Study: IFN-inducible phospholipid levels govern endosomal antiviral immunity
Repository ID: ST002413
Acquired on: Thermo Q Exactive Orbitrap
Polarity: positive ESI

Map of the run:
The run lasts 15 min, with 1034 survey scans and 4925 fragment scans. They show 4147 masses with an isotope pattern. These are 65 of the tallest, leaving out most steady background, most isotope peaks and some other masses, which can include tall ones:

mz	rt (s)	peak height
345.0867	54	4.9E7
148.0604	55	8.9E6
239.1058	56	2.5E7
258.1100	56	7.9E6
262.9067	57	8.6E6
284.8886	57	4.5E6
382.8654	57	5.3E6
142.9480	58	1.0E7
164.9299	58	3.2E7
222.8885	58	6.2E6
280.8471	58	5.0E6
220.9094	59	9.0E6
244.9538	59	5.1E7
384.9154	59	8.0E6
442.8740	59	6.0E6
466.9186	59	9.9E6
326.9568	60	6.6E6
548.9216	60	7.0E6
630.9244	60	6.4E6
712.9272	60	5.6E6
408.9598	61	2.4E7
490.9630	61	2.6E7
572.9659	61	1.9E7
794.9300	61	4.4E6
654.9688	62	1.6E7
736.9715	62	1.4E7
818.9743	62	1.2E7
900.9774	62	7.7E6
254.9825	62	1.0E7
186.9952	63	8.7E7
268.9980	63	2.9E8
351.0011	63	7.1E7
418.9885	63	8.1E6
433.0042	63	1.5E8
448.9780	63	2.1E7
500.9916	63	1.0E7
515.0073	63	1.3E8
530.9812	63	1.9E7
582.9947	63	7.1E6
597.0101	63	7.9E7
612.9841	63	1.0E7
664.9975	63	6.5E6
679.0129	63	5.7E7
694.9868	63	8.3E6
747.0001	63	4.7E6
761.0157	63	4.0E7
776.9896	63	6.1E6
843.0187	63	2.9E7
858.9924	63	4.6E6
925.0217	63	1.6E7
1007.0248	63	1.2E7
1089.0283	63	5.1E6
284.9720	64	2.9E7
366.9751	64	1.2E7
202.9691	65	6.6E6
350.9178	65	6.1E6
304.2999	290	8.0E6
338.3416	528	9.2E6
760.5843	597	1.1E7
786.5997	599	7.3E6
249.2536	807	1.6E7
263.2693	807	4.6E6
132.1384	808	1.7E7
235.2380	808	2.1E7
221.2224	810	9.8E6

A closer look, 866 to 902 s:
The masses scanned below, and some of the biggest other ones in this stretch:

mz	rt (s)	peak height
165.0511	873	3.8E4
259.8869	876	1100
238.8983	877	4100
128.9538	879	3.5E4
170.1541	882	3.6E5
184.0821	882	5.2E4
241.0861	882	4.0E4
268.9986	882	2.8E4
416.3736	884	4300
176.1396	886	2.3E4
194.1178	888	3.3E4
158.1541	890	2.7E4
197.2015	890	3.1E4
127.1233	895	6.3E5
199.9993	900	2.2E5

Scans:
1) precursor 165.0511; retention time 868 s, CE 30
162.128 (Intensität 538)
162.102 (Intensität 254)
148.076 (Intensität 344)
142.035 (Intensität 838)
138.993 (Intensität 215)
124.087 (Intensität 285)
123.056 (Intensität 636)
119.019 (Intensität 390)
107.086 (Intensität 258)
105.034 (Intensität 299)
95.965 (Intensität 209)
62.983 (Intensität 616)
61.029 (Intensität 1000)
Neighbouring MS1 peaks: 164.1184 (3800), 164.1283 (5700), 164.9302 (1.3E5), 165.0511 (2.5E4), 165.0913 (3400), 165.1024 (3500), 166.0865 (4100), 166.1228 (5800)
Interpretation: No confident match or formula. The spectrum may be mixed.

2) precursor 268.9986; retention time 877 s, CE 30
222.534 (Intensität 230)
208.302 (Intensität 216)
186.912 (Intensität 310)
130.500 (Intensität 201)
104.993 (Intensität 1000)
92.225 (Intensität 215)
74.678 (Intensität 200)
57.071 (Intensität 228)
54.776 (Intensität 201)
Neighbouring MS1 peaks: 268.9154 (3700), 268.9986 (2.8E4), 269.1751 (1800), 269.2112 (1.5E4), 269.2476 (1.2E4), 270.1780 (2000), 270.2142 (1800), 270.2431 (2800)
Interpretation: Probably not a sample metabolite as such: salt cluster ion, C6H9O6Na4+. A better scan would help confirm this. (p = 0.95) The spectrum may be mixed.

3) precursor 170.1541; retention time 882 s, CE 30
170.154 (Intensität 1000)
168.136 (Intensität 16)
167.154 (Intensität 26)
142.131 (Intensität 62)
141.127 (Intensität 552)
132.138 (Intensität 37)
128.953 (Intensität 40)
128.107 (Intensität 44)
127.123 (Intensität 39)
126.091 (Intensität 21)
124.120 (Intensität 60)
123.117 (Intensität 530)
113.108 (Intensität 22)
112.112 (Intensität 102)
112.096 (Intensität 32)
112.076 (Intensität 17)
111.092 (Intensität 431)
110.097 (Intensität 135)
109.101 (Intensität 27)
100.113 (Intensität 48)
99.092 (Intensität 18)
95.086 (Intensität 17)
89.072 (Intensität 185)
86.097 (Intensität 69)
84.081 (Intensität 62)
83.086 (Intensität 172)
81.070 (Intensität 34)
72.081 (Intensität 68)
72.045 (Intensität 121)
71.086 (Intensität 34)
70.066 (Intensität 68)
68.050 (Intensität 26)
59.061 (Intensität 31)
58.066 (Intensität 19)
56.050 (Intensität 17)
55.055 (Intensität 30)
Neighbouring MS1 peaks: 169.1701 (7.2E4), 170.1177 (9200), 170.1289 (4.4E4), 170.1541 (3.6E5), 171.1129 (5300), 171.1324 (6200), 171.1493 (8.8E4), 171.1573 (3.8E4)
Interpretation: C10H20NO+; most likely C10H19NO as [M+H]+. No structure assigned. (p = 0.81).
Assigned peaks: 170.154 = precursor; 141.127 = C9H17O+; 132.138 = C7H18NO+; 128.107 = C7H14NO+; 123.117 = C9H15+; 112.112 = C7H14N+; 110.097 = C7H12N+; 109.101 = C8H13+; 100.113 = C6H14N+; 86.097 = C5H12N+; 84.081 = C5H10N+; 83.086 = C6H11+; 81.070 = C6H9+; 72.081 = C4H10N+; 72.045 = C3H6NO+; 71.086 = C5H11+; 70.066 = C4H8N+; 68.050 = C4H6N+; 55.055 = C4H7+

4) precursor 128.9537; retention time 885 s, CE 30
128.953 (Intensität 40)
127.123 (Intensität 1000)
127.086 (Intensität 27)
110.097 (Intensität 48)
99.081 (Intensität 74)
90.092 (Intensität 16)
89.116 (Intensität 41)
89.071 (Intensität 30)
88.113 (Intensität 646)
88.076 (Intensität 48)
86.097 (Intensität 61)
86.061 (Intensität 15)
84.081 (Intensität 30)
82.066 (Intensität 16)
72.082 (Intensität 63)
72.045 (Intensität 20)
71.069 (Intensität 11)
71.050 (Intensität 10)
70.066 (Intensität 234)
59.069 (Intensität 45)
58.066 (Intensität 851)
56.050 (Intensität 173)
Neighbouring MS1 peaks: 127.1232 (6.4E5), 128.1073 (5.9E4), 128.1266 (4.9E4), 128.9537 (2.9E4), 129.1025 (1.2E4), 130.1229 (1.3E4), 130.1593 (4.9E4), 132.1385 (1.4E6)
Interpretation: Unknown.

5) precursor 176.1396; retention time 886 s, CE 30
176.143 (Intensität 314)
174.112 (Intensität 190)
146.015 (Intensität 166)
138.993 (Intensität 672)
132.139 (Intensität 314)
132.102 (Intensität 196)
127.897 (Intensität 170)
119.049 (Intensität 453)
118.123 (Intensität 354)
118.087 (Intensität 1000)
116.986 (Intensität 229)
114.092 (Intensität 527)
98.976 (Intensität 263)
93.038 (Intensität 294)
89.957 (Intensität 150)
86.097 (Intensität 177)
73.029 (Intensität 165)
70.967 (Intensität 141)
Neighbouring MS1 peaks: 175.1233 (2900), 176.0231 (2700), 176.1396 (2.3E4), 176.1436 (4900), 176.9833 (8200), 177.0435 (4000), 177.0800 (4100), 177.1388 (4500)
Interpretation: Small ions: 132.139 C7H18NO+, 132.102 C6H14NO2+, 118.123 C6H16NO+, 118.087 C5H12NO2+, 114.092 C6H12NO+, 73.029 C3H5O2+.

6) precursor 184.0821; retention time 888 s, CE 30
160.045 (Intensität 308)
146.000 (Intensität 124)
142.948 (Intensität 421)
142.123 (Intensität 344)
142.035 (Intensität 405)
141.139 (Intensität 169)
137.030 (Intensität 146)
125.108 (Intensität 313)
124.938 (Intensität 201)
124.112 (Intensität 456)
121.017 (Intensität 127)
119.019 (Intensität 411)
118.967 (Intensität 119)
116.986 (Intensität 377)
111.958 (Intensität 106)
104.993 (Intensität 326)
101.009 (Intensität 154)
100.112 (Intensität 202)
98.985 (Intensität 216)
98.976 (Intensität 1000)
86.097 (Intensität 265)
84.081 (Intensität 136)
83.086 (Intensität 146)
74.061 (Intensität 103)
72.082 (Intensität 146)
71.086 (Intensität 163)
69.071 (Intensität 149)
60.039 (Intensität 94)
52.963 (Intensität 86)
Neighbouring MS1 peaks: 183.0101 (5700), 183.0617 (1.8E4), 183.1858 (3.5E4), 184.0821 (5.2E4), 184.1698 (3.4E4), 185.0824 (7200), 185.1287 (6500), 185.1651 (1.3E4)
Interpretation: Precursor loses C3H6 to 142.035. Small ions: 74.061 C3H8NO+. The spectrum may be mixed.

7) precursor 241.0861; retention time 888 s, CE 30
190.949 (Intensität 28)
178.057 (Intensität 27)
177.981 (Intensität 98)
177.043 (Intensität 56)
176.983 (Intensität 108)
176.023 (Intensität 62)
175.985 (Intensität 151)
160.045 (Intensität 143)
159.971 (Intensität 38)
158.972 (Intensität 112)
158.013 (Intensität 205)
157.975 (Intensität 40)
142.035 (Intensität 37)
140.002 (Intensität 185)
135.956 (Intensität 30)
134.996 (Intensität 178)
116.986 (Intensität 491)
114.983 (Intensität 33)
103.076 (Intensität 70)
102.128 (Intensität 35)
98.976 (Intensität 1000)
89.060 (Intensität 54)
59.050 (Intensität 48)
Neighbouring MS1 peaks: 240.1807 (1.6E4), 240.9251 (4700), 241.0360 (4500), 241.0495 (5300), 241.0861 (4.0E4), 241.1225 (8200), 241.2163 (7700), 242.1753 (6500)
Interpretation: Small ions: 103.076 C5H11O2+, 89.060 C4H9O2+. The spectrum may be mixed.

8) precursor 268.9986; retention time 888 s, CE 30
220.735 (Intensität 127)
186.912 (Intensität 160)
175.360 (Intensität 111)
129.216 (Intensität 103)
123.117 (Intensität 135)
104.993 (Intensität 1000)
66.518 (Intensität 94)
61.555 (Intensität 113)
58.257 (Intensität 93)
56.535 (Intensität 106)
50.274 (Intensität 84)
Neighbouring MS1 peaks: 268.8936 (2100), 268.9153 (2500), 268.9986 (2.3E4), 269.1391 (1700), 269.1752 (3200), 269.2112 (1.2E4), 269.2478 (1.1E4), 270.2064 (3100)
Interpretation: Probably not a sample metabolite as such: salt cluster ion, C6H9O6Na4+. A better scan would help confirm this. (p = 0.95) The spectrum may be mixed.

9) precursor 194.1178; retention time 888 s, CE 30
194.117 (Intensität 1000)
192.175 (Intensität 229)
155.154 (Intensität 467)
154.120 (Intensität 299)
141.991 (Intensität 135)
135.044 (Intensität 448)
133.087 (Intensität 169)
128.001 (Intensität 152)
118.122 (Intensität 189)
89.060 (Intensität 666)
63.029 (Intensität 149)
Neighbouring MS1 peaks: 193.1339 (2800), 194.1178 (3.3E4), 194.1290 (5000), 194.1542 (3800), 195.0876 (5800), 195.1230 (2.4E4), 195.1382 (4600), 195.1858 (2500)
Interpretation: Precursor loses C3H9N to 135.044. Small ions: 133.087 C6H13O3+, 89.060 C4H9O2+. Commonly read as 133.087 (polyethylene glycol unit), 89.060 (polyethylene glycol unit), though other structures fit.

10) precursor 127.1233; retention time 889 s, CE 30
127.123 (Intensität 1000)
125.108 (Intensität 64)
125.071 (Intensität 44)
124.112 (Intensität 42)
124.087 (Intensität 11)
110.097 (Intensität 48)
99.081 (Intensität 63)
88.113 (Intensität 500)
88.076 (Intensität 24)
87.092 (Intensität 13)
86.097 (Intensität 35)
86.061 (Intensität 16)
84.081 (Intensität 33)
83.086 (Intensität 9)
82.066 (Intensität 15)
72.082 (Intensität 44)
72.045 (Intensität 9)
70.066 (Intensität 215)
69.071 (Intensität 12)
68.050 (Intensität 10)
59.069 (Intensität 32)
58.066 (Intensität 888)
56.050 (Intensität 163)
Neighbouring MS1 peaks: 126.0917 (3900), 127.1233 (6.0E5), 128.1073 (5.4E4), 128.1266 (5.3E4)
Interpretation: C7H15N2+; most likely C7H14N2 as [M+H]+. No structure assigned. (p = 0.71).
Assigned peaks: 127.123 = precursor; 110.097 = C7H12N+; 88.113 = C5H14N+; 72.082 = C4H10N+; 70.066 = C4H8N+; 58.066 = C3H8N+; 56.050 = C3H6N+

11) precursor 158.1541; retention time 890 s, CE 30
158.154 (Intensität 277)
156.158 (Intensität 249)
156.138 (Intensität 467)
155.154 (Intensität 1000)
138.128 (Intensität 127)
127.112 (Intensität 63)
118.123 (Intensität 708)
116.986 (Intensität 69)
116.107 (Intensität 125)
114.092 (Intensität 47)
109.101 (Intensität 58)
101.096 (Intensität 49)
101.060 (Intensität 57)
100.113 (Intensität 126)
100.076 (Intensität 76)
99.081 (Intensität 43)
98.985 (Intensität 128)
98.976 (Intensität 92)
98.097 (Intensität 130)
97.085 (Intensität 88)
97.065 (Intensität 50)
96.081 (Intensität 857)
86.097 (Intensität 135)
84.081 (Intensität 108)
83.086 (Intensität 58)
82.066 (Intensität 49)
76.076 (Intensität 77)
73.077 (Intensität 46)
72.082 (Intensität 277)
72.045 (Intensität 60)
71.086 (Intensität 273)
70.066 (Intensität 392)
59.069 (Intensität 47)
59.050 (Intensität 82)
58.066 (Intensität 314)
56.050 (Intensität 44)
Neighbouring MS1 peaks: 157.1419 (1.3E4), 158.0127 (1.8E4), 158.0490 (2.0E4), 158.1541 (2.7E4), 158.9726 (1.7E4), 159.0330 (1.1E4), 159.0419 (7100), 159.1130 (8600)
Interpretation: C9H20NO+; most likely C9H19NO as [M+H]+. No structure assigned. (p = 0.73) The spectrum may be mixed.
Assigned peaks: 158.154 = precursor; 127.112 = C8H15O+; 118.123 = C6H16NO+; 116.107 = C6H14NO+; 114.092 = C6H12NO+; 109.101 = C8H13+; 101.096 = C6H13O+; 100.113 = C6H14N+; 100.076 = C5H10NO+; 99.081 = C6H11O+; 98.097 = C6H12N+; 96.081 = C6H10N+; 86.097 = C5H12N+; 84.081 = C5H10N+; 83.086 = C6H11+; 82.066 = C5H8N+; 76.076 = C3H10NO+; 72.082 = C4H10N+; 72.045 = C3H6NO+; 71.086 = C5H11+; 70.066 = C4H8N+; 59.050 = C3H7O+; 58.066 = C3H8N+; 56.050 = C3H6N+

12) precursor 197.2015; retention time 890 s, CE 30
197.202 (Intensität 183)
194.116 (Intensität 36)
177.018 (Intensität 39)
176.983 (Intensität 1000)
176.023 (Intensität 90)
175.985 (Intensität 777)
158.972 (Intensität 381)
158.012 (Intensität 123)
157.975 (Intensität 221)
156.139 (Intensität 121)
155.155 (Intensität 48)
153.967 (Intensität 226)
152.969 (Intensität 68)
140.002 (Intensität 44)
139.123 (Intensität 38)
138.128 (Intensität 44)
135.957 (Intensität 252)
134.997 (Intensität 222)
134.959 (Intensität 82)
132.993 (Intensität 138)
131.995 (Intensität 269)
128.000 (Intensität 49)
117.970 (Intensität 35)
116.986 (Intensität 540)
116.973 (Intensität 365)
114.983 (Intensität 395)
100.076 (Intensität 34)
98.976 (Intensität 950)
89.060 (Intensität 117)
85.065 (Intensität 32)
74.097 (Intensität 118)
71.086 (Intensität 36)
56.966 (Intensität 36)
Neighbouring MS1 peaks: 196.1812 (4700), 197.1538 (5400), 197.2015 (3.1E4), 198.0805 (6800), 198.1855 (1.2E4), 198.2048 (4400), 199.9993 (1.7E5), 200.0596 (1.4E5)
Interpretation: Small ions: 74.097 C4H12N+.

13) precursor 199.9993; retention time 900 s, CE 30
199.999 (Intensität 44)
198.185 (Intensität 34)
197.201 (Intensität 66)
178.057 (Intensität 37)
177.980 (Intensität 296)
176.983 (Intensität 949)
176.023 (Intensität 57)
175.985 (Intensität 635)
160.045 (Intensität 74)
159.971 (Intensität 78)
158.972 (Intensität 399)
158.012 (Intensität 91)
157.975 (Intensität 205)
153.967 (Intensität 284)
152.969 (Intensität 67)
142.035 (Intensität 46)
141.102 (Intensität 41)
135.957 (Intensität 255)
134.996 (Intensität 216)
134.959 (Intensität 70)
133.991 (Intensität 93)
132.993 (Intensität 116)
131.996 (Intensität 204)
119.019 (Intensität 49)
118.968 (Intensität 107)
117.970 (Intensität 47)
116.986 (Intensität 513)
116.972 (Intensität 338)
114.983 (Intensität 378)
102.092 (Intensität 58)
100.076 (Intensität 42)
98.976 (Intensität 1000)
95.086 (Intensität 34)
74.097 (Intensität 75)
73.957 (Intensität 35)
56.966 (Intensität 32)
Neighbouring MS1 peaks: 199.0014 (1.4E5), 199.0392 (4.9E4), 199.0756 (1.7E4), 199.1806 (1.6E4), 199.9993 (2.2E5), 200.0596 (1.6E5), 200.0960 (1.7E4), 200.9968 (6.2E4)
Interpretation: Reads as inorganic or metal-containing ion. (p = 0.80) The spectrum may be mixed.

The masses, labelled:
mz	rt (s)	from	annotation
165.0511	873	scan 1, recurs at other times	not assigned (perhaps background, or a peak's tail)
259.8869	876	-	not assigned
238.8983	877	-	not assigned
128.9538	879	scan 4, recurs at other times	not assigned (perhaps background, or a peak's tail)
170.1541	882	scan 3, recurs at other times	probably C10H19NO [M+H]+ (perhaps background, or a peak's tail)
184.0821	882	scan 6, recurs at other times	not assigned (perhaps background, or a peak's tail)
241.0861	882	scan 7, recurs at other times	not assigned (perhaps background, or a peak's tail)
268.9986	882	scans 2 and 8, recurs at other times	probably a salt cluster ion (perhaps background, or a peak's tail)
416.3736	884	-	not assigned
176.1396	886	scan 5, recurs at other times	not assigned (perhaps background, or a peak's tail)
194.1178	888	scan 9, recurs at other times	not assigned (perhaps background, or a peak's tail)
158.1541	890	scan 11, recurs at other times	probably C9H19NO [M+H]+ (the spectrum may be mixed) (perhaps background, or a peak's tail)
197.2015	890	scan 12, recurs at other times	not assigned (perhaps background, or a peak's tail)
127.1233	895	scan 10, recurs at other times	probably C7H14N2 [M+H]+ (perhaps background, or a peak's tail)
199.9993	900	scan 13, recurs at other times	probably an inorganic or metal-containing ion (perhaps background, or a peak's tail)